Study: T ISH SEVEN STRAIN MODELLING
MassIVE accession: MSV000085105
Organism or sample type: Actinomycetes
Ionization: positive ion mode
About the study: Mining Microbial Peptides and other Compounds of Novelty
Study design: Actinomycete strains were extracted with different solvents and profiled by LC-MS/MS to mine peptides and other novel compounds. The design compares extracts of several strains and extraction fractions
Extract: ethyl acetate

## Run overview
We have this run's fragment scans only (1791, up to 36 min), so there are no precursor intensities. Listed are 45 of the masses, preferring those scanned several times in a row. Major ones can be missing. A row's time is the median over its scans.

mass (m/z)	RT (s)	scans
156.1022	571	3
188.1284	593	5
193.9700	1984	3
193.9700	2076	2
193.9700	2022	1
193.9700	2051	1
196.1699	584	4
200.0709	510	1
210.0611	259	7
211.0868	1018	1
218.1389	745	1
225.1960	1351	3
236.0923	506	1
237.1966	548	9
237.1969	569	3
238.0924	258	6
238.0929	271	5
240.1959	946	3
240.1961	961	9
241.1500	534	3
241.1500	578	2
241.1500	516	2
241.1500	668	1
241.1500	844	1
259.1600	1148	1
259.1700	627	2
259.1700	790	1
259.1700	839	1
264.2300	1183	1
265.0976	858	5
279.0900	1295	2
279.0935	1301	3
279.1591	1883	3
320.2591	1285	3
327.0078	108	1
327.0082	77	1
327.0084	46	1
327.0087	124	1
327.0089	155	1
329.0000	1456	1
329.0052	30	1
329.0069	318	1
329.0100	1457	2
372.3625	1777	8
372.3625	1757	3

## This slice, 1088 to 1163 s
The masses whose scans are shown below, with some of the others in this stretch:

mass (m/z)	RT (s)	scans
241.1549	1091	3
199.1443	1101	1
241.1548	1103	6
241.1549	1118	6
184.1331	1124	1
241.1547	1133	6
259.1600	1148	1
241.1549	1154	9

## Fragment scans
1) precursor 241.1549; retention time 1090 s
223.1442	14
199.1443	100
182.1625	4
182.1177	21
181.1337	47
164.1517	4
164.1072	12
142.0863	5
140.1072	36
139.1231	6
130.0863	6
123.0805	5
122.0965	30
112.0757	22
Ion formula C12H21N2O3+; adduct and structure open. Estimated probability 0.99.
Assigned peaks: 112.0757: C6H10NO+ (loss of C6H11NO2); 122.0965: C8H12N+ (loss of C4H9NO3); 123.0805: C8H11O+ (loss of C4H10N2O2); 130.0863: C6H12NO2+ (loss of C6H9NO); 142.0863: C7H12NO2+ (loss of C5H9NO); 164.1072: C10H14NO+ (loss of C2H7NO2); 199.1443: C10H19N2O2+ (loss of C2H2O); 223.1442: C12H19N2O2+ (loss of H2O)

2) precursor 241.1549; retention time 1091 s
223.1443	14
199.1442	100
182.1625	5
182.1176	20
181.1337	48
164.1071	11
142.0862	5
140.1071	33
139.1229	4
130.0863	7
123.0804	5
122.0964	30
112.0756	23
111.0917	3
Ion formula C12H21N2O3+; adduct and structure open. Estimated probability 0.99.
Assigned peaks: 112.0756: C6H10NO+ (loss of C6H11NO2); 122.0964: C8H12N+ (loss of C4H9NO3); 123.0804: C8H11O+ (loss of C4H10N2O2); 130.0863: C6H12NO2+ (loss of C6H9NO); 142.0862: C7H12NO2+ (loss of C5H9NO); 164.1071: C10H14NO+ (loss of C2H7NO2); 199.1442: C10H19N2O2+ (loss of C2H2O); 223.1443: C12H19N2O2+ (loss of H2O)

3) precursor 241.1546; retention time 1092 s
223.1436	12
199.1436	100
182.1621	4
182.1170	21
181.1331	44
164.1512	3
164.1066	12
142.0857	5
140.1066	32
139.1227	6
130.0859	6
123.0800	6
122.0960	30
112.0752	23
Ion formula C12H21N2O3+; adduct and structure open. Estimated probability 0.99.
Assigned peaks: 112.0752: C6H10NO+ (loss of C6H11NO2); 122.0960: C8H12N+ (loss of C4H9NO3); 123.0800: C8H11O+ (loss of C4H10N2O2); 130.0859: C6H12NO2+ (loss of C6H9NO); 142.0857: C7H12NO2+ (loss of C5H9NO); 164.1066: C10H14NO+ (loss of C2H7NO2); 199.1436: C10H19N2O2+ (loss of C2H2O); 223.1436: C12H19N2O2+ (loss of H2O)

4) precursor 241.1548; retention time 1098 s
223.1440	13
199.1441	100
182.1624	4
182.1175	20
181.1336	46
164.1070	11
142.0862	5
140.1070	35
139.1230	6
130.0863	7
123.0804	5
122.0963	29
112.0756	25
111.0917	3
Ion formula C12H21N2O3+; adduct and structure open. Estimated probability 0.99.
Assigned peaks: 112.0756: C6H10NO+ (loss of C6H11NO2); 122.0963: C8H12N+ (loss of C4H9NO3); 123.0804: C8H11O+ (loss of C4H10N2O2); 130.0863: C6H12NO2+ (loss of C6H9NO); 142.0862: C7H12NO2+ (loss of C5H9NO); 164.1070: C10H14NO+ (loss of C2H7NO2); 199.1441: C10H19N2O2+ (loss of C2H2O); 223.1440: C12H19N2O2+ (loss of H2O)

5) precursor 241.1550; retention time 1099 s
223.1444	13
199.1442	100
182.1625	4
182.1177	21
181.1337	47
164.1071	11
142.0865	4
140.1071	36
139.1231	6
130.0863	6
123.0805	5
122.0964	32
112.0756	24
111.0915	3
Ion formula C12H21N2O3+; adduct and structure open. Estimated probability 0.99.
Assigned peaks: 112.0756: C6H10NO+ (loss of C6H11NO2); 122.0964: C8H12N+ (loss of C4H9NO3); 123.0805: C8H11O+ (loss of C4H10N2O2); 130.0863: C6H12NO2+ (loss of C6H9NO); 164.1071: C10H14NO+ (loss of C2H7NO2); 199.1442: C10H19N2O2+ (loss of C2H2O); 223.1444: C12H19N2O2+ (loss of H2O)

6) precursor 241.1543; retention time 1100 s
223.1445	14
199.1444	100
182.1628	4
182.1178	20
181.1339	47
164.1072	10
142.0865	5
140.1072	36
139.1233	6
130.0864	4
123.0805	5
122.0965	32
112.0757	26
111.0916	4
Ion formula C12H21N2O3+; adduct and structure open. Estimated probability 0.99.
Assigned peaks: 112.0757: C6H10NO+ (loss of C6H11NO2); 122.0965: C8H12N+ (loss of C4H9NO3); 123.0805: C8H11O+ (loss of C4H10N2O2); 130.0864: C6H12NO2+ (loss of C6H9NO); 142.0865: C7H12NO2+ (loss of C5H9NO); 164.1072: C10H14NO+ (loss of C2H7NO2); 199.1444: C10H19N2O2+ (loss of C2H2O); 223.1445: C12H19N2O2+ (loss of H2O)

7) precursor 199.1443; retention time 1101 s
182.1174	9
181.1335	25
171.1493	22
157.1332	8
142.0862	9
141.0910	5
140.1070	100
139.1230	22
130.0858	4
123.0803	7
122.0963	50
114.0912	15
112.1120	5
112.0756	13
Ion formula C10H19N2O2+; adduct and structure open. Estimated probability 0.97.
Assigned peaks: 112.0756: C6H10NO+ (loss of C4H9NO); 112.1120: C7H14N+ (loss of C3H5NO2); 114.0912: C6H12NO+ (loss of C4H7NO); 122.0963: C8H12N+ (loss of C2H7NO2); 123.0803: C8H11O+ (loss of C2H8N2O); 130.0858: C6H12NO2+ (loss of C4H7N); 141.0910: C8H13O2+ (loss of C2H6N2); 142.0862: C7H12NO2+ (loss of C3H7N); 157.1332: C8H17N2O+ (loss of C2H2O); 171.1493: C9H19N2O+ (loss of CO)

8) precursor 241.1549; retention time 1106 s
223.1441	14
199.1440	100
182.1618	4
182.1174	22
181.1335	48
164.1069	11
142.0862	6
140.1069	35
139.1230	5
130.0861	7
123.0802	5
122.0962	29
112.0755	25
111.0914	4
Ion formula C12H21N2O3+; adduct and structure open. Estimated probability 0.99.
Assigned peaks: 112.0755: C6H10NO+ (loss of C6H11NO2); 122.0962: C8H12N+ (loss of C4H9NO3); 123.0802: C8H11O+ (loss of C4H10N2O2); 130.0861: C6H12NO2+ (loss of C6H9NO); 142.0862: C7H12NO2+ (loss of C5H9NO); 164.1069: C10H14NO+ (loss of C2H7NO2); 199.1440: C10H19N2O2+ (loss of C2H2O); 223.1441: C12H19N2O2+ (loss of H2O)

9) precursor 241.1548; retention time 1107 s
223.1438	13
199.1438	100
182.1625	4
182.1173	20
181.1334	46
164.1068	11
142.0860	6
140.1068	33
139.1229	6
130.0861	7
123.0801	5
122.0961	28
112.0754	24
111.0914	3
Ion formula C12H21N2O3+; adduct and structure open. Estimated probability 0.99.
Assigned peaks: 112.0754: C6H10NO+ (loss of C6H11NO2); 122.0961: C8H12N+ (loss of C4H9NO3); 123.0801: C8H11O+ (loss of C4H10N2O2); 130.0861: C6H12NO2+ (loss of C6H9NO); 142.0860: C7H12NO2+ (loss of C5H9NO); 164.1068: C10H14NO+ (loss of C2H7NO2); 199.1438: C10H19N2O2+ (loss of C2H2O); 223.1438: C12H19N2O2+ (loss of H2O)

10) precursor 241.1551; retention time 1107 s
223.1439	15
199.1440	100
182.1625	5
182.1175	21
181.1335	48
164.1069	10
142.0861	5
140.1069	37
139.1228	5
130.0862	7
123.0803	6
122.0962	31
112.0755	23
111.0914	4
Ion formula C12H21N2O3+; adduct and structure open. Estimated probability 0.99.
Assigned peaks: 112.0755: C6H10NO+ (loss of C6H11NO2); 122.0962: C8H12N+ (loss of C4H9NO3); 123.0803: C8H11O+ (loss of C4H10N2O2); 130.0862: C6H12NO2+ (loss of C6H9NO); 142.0861: C7H12NO2+ (loss of C5H9NO); 164.1069: C10H14NO+ (loss of C2H7NO2); 199.1440: C10H19N2O2+ (loss of C2H2O); 223.1439: C12H19N2O2+ (loss of H2O)

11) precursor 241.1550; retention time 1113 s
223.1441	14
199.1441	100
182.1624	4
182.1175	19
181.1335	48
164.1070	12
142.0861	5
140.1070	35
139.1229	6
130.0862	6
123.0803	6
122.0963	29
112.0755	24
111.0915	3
Ion formula C12H21N2O3+; adduct and structure open. Estimated probability 0.99.
Assigned peaks: 112.0755: C6H10NO+ (loss of C6H11NO2); 122.0963: C8H12N+ (loss of C4H9NO3); 123.0803: C8H11O+ (loss of C4H10N2O2); 130.0862: C6H12NO2+ (loss of C6H9NO); 142.0861: C7H12NO2+ (loss of C5H9NO); 164.1070: C10H14NO+ (loss of C2H7NO2); 199.1441: C10H19N2O2+ (loss of C2H2O); 223.1441: C12H19N2O2+ (loss of H2O)

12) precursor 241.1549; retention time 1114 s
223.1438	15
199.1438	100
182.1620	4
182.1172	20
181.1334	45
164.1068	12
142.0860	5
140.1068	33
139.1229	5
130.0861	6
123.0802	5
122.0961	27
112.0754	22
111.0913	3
Ion formula C12H21N2O3+; adduct and structure open. Estimated probability 0.99.
Assigned peaks: 112.0754: C6H10NO+ (loss of C6H11NO2); 122.0961: C8H12N+ (loss of C4H9NO3); 123.0802: C8H11O+ (loss of C4H10N2O2); 130.0861: C6H12NO2+ (loss of C6H9NO); 142.0860: C7H12NO2+ (loss of C5H9NO); 164.1068: C10H14NO+ (loss of C2H7NO2); 199.1438: C10H19N2O2+ (loss of C2H2O); 223.1438: C12H19N2O2+ (loss of H2O)

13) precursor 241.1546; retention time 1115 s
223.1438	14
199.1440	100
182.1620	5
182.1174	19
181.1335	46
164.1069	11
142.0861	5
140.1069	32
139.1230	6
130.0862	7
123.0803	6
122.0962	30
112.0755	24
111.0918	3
Ion formula C12H21N2O3+; adduct and structure open. Estimated probability 0.99.
Assigned peaks: 112.0755: C6H10NO+ (loss of C6H11NO2); 122.0962: C8H12N+ (loss of C4H9NO3); 123.0803: C8H11O+ (loss of C4H10N2O2); 130.0862: C6H12NO2+ (loss of C6H9NO); 142.0861: C7H12NO2+ (loss of C5H9NO); 164.1069: C10H14NO+ (loss of C2H7NO2); 199.1440: C10H19N2O2+ (loss of C2H2O); 223.1438: C12H19N2O2+ (loss of H2O)

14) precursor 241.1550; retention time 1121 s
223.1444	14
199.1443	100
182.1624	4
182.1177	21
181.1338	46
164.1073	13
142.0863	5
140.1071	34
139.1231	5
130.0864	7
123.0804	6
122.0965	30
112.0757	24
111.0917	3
Ion formula C12H21N2O3+; adduct and structure open. Estimated probability 0.99.
Assigned peaks: 112.0757: C6H10NO+ (loss of C6H11NO2); 122.0965: C8H12N+ (loss of C4H9NO3); 123.0804: C8H11O+ (loss of C4H10N2O2); 130.0864: C6H12NO2+ (loss of C6H9NO); 142.0863: C7H12NO2+ (loss of C5H9NO); 164.1073: C10H14NO+ (loss of C2H7NO2); 199.1443: C10H19N2O2+ (loss of C2H2O); 223.1444: C12H19N2O2+ (loss of H2O)

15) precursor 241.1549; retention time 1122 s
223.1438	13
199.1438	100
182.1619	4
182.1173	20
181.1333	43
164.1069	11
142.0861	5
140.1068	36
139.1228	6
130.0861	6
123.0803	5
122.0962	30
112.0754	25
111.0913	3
Ion formula C12H21N2O3+; adduct and structure open. Estimated probability 0.99.
Assigned peaks: 112.0754: C6H10NO+ (loss of C6H11NO2); 122.0962: C8H12N+ (loss of C4H9NO3); 123.0803: C8H11O+ (loss of C4H10N2O2); 130.0861: C6H12NO2+ (loss of C6H9NO); 142.0861: C7H12NO2+ (loss of C5H9NO); 164.1069: C10H14NO+ (loss of C2H7NO2); 199.1438: C10H19N2O2+ (loss of C2H2O); 223.1438: C12H19N2O2+ (loss of H2O)

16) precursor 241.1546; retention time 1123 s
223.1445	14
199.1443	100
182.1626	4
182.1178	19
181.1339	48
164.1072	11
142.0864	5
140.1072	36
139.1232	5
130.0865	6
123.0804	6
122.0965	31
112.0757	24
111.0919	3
Ion formula C12H21N2O3+; adduct and structure open. Estimated probability 0.99.
Assigned peaks: 112.0757: C6H10NO+ (loss of C6H11NO2); 122.0965: C8H12N+ (loss of C4H9NO3); 123.0804: C8H11O+ (loss of C4H10N2O2); 130.0865: C6H12NO2+ (loss of C6H9NO); 142.0864: C7H12NO2+ (loss of C5H9NO); 164.1072: C10H14NO+ (loss of C2H7NO2); 199.1443: C10H19N2O2+ (loss of C2H2O); 223.1445: C12H19N2O2+ (loss of H2O)

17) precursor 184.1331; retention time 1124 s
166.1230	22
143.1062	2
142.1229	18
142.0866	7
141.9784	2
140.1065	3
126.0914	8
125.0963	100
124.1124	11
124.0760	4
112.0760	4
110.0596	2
Ion formula C10H18NO2+; adduct and structure open. Estimated probability 0.99.
Assigned peaks: 112.0760: C6H10NO+ (loss of C4H8O); 124.0760: C7H10NO+ (loss of C3H8O); 124.1124: C8H14N+ (loss of C2H4O2); 125.0963: C8H13O+ (loss of C2H5NO); 126.0914: C7H12NO+ (loss of C3H6O); 142.0866: C7H12NO2+ (loss of C3H6); 142.1229: C8H16NO+ (loss of C2H2O); 166.1230: C10H16NO+ (loss of H2O)

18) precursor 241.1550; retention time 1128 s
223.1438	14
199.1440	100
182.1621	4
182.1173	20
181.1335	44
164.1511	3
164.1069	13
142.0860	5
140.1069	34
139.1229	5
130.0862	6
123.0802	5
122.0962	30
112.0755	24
Ion formula C12H21N2O3+; adduct and structure open. Estimated probability 0.99.
Assigned peaks: 112.0755: C6H10NO+ (loss of C6H11NO2); 122.0962: C8H12N+ (loss of C4H9NO3); 123.0802: C8H11O+ (loss of C4H10N2O2); 130.0862: C6H12NO2+ (loss of C6H9NO); 142.0860: C7H12NO2+ (loss of C5H9NO); 164.1069: C10H14NO+ (loss of C2H7NO2); 199.1440: C10H19N2O2+ (loss of C2H2O); 223.1438: C12H19N2O2+ (loss of H2O)

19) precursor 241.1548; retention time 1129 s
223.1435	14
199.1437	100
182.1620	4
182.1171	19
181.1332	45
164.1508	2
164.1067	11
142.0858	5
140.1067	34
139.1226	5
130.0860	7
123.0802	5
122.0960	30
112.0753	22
Ion formula C12H21N2O3+; adduct and structure open. Estimated probability 0.99.
Assigned peaks: 112.0753: C6H10NO+ (loss of C6H11NO2); 122.0960: C8H12N+ (loss of C4H9NO3); 123.0802: C8H11O+ (loss of C4H10N2O2); 130.0860: C6H12NO2+ (loss of C6H9NO); 142.0858: C7H12NO2+ (loss of C5H9NO); 164.1067: C10H14NO+ (loss of C2H7NO2); 199.1437: C10H19N2O2+ (loss of C2H2O); 223.1435: C12H19N2O2+ (loss of H2O)

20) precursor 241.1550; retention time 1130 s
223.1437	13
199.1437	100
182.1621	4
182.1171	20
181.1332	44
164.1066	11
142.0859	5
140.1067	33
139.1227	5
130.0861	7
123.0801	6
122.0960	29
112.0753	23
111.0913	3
Ion formula C12H21N2O3+; adduct and structure open. Estimated probability 0.99.
Assigned peaks: 112.0753: C6H10NO+ (loss of C6H11NO2); 122.0960: C8H12N+ (loss of C4H9NO3); 123.0801: C8H11O+ (loss of C4H10N2O2); 130.0861: C6H12NO2+ (loss of C6H9NO); 142.0859: C7H12NO2+ (loss of C5H9NO); 164.1066: C10H14NO+ (loss of C2H7NO2); 199.1437: C10H19N2O2+ (loss of C2H2O); 223.1437: C12H19N2O2+ (loss of H2O)

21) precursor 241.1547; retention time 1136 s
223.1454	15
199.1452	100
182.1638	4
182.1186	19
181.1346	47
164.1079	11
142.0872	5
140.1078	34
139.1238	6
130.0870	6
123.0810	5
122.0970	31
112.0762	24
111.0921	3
Ion formula C12H21N2O3+; adduct and structure open. Estimated probability 0.99.
Assigned peaks: 112.0762: C6H10NO+ (loss of C6H11NO2); 122.0970: C8H12N+ (loss of C4H9NO3); 123.0810: C8H11O+ (loss of C4H10N2O2); 130.0870: C6H12NO2+ (loss of C6H9NO); 142.0872: C7H12NO2+ (loss of C5H9NO); 164.1079: C10H14NO+ (loss of C2H7NO2); 199.1452: C10H19N2O2+ (loss of C2H2O); 223.1454: C12H19N2O2+ (loss of H2O)

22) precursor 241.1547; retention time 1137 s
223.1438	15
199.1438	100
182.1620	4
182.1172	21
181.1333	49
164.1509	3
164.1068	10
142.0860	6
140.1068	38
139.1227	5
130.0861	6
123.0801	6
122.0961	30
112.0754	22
Ion formula C12H21N2O3+; adduct and structure open. Estimated probability 0.99.
Assigned peaks: 112.0754: C6H10NO+ (loss of C6H11NO2); 122.0961: C8H12N+ (loss of C4H9NO3); 123.0801: C8H11O+ (loss of C4H10N2O2); 130.0861: C6H12NO2+ (loss of C6H9NO); 142.0860: C7H12NO2+ (loss of C5H9NO); 164.1068: C10H14NO+ (loss of C2H7NO2); 199.1438: C10H19N2O2+ (loss of C2H2O); 223.1438: C12H19N2O2+ (loss of H2O)

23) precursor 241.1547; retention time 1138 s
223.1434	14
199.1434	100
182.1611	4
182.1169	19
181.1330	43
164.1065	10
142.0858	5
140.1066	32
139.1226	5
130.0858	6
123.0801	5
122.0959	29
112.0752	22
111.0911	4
Ion formula C12H21N2O3+; adduct and structure open. Estimated probability 0.99.
Assigned peaks: 112.0752: C6H10NO+ (loss of C6H11NO2); 122.0959: C8H12N+ (loss of C4H9NO3); 123.0801: C8H11O+ (loss of C4H10N2O2); 130.0858: C6H12NO2+ (loss of C6H9NO); 142.0858: C7H12NO2+ (loss of C5H9NO); 164.1065: C10H14NO+ (loss of C2H7NO2); 199.1434: C10H19N2O2+ (loss of C2H2O); 223.1434: C12H19N2O2+ (loss of H2O)

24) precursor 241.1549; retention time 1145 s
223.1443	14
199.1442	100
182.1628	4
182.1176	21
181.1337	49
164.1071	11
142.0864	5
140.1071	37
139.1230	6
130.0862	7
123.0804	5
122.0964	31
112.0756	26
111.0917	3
Ion formula C12H21N2O3+; adduct and structure open. Estimated probability 0.99.
Assigned peaks: 112.0756: C6H10NO+ (loss of C6H11NO2); 122.0964: C8H12N+ (loss of C4H9NO3); 123.0804: C8H11O+ (loss of C4H10N2O2); 130.0862: C6H12NO2+ (loss of C6H9NO); 142.0864: C7H12NO2+ (loss of C5H9NO); 164.1071: C10H14NO+ (loss of C2H7NO2); 199.1442: C10H19N2O2+ (loss of C2H2O); 223.1443: C12H19N2O2+ (loss of H2O)

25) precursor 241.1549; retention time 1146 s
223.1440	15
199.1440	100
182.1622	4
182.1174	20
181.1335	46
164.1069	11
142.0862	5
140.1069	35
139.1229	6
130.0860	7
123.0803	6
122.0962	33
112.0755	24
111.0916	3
Ion formula C12H21N2O3+; adduct and structure open. Estimated probability 0.99.
Assigned peaks: 112.0755: C6H10NO+ (loss of C6H11NO2); 122.0962: C8H12N+ (loss of C4H9NO3); 123.0803: C8H11O+ (loss of C4H10N2O2); 130.0860: C6H12NO2+ (loss of C6H9NO); 142.0862: C7H12NO2+ (loss of C5H9NO); 164.1069: C10H14NO+ (loss of C2H7NO2); 199.1440: C10H19N2O2+ (loss of C2H2O); 223.1440: C12H19N2O2+ (loss of H2O)

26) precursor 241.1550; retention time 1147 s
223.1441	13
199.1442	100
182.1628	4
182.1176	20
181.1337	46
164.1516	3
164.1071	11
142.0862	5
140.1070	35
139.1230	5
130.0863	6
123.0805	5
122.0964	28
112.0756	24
Ion formula C12H21N2O3+; adduct and structure open. Estimated probability 0.99.
Assigned peaks: 112.0756: C6H10NO+ (loss of C6H11NO2); 122.0964: C8H12N+ (loss of C4H9NO3); 123.0805: C8H11O+ (loss of C4H10N2O2); 130.0863: C6H12NO2+ (loss of C6H9NO); 142.0862: C7H12NO2+ (loss of C5H9NO); 164.1071: C10H14NO+ (loss of C2H7NO2); 199.1442: C10H19N2O2+ (loss of C2H2O); 223.1441: C12H19N2O2+ (loss of H2O)

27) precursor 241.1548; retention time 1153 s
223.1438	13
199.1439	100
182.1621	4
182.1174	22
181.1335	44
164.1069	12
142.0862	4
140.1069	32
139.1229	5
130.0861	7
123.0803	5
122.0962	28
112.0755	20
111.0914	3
Ion formula C12H21N2O3+; adduct and structure open. Estimated probability 0.99.
Assigned peaks: 112.0755: C6H10NO+ (loss of C6H11NO2); 122.0962: C8H12N+ (loss of C4H9NO3); 123.0803: C8H11O+ (loss of C4H10N2O2); 130.0861: C6H12NO2+ (loss of C6H9NO); 142.0862: C7H12NO2+ (loss of C5H9NO); 164.1069: C10H14NO+ (loss of C2H7NO2); 199.1439: C10H19N2O2+ (loss of C2H2O); 223.1438: C12H19N2O2+ (loss of H2O)

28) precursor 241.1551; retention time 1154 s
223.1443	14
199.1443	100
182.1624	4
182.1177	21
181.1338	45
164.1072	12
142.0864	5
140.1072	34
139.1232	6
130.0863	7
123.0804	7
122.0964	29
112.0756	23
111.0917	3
Ion formula C12H21N2O3+; adduct and structure open. Estimated probability 0.99.
Assigned peaks: 112.0756: C6H10NO+ (loss of C6H11NO2); 122.0964: C8H12N+ (loss of C4H9NO3); 123.0804: C8H11O+ (loss of C4H10N2O2); 130.0863: C6H12NO2+ (loss of C6H9NO); 142.0864: C7H12NO2+ (loss of C5H9NO); 164.1072: C10H14NO+ (loss of C2H7NO2); 199.1443: C10H19N2O2+ (loss of C2H2O); 223.1443: C12H19N2O2+ (loss of H2O)

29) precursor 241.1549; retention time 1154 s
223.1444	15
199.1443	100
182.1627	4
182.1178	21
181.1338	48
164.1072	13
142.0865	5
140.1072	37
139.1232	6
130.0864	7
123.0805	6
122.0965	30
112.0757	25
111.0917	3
Ion formula C12H21N2O3+; adduct and structure open. Estimated probability 0.99.
Assigned peaks: 112.0757: C6H10NO+ (loss of C6H11NO2); 122.0965: C8H12N+ (loss of C4H9NO3); 123.0805: C8H11O+ (loss of C4H10N2O2); 130.0864: C6H12NO2+ (loss of C6H9NO); 142.0865: C7H12NO2+ (loss of C5H9NO); 164.1072: C10H14NO+ (loss of C2H7NO2); 199.1443: C10H19N2O2+ (loss of C2H2O); 223.1444: C12H19N2O2+ (loss of H2O)

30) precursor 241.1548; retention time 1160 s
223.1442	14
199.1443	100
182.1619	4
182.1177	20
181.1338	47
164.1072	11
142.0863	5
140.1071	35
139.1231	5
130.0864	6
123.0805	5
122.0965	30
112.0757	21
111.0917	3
Ion formula C12H21N2O3+; adduct and structure open. Estimated probability 0.99.
Assigned peaks: 112.0757: C6H10NO+ (loss of C6H11NO2); 122.0965: C8H12N+ (loss of C4H9NO3); 123.0805: C8H11O+ (loss of C4H10N2O2); 130.0864: C6H12NO2+ (loss of C6H9NO); 142.0863: C7H12NO2+ (loss of C5H9NO); 164.1072: C10H14NO+ (loss of C2H7NO2); 199.1443: C10H19N2O2+ (loss of C2H2O); 223.1442: C12H19N2O2+ (loss of H2O)

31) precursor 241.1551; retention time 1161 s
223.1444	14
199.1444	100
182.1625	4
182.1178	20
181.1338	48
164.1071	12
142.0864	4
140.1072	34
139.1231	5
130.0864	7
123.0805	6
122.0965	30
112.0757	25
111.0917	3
Ion formula C12H21N2O3+; adduct and structure open. Estimated probability 0.99.
Assigned peaks: 112.0757: C6H10NO+ (loss of C6H11NO2); 122.0965: C8H12N+ (loss of C4H9NO3); 123.0805: C8H11O+ (loss of C4H10N2O2); 130.0864: C6H12NO2+ (loss of C6H9NO); 142.0864: C7H12NO2+ (loss of C5H9NO); 164.1071: C10H14NO+ (loss of C2H7NO2); 199.1444: C10H19N2O2+ (loss of C2H2O); 223.1444: C12H19N2O2+ (loss of H2O)

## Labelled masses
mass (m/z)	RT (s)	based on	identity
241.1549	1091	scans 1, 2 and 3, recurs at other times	C12H21N2O3+ (perhaps background, or a peak's tail)
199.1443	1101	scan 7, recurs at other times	C10H19N2O2+ (perhaps background, or a peak's tail)
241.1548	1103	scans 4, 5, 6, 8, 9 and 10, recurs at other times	C12H21N2O3+ (perhaps background, or a peak's tail)
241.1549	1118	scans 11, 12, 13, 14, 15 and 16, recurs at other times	C12H21N2O3+ (perhaps background, or a peak's tail)
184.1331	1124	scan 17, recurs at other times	C10H18NO2+ (perhaps background, or a peak's tail)
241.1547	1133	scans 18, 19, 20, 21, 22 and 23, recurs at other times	C12H21N2O3+ (perhaps background, or a peak's tail)
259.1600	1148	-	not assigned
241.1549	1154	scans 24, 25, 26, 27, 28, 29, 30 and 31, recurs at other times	C12H21N2O3+ (perhaps background, or a peak's tail)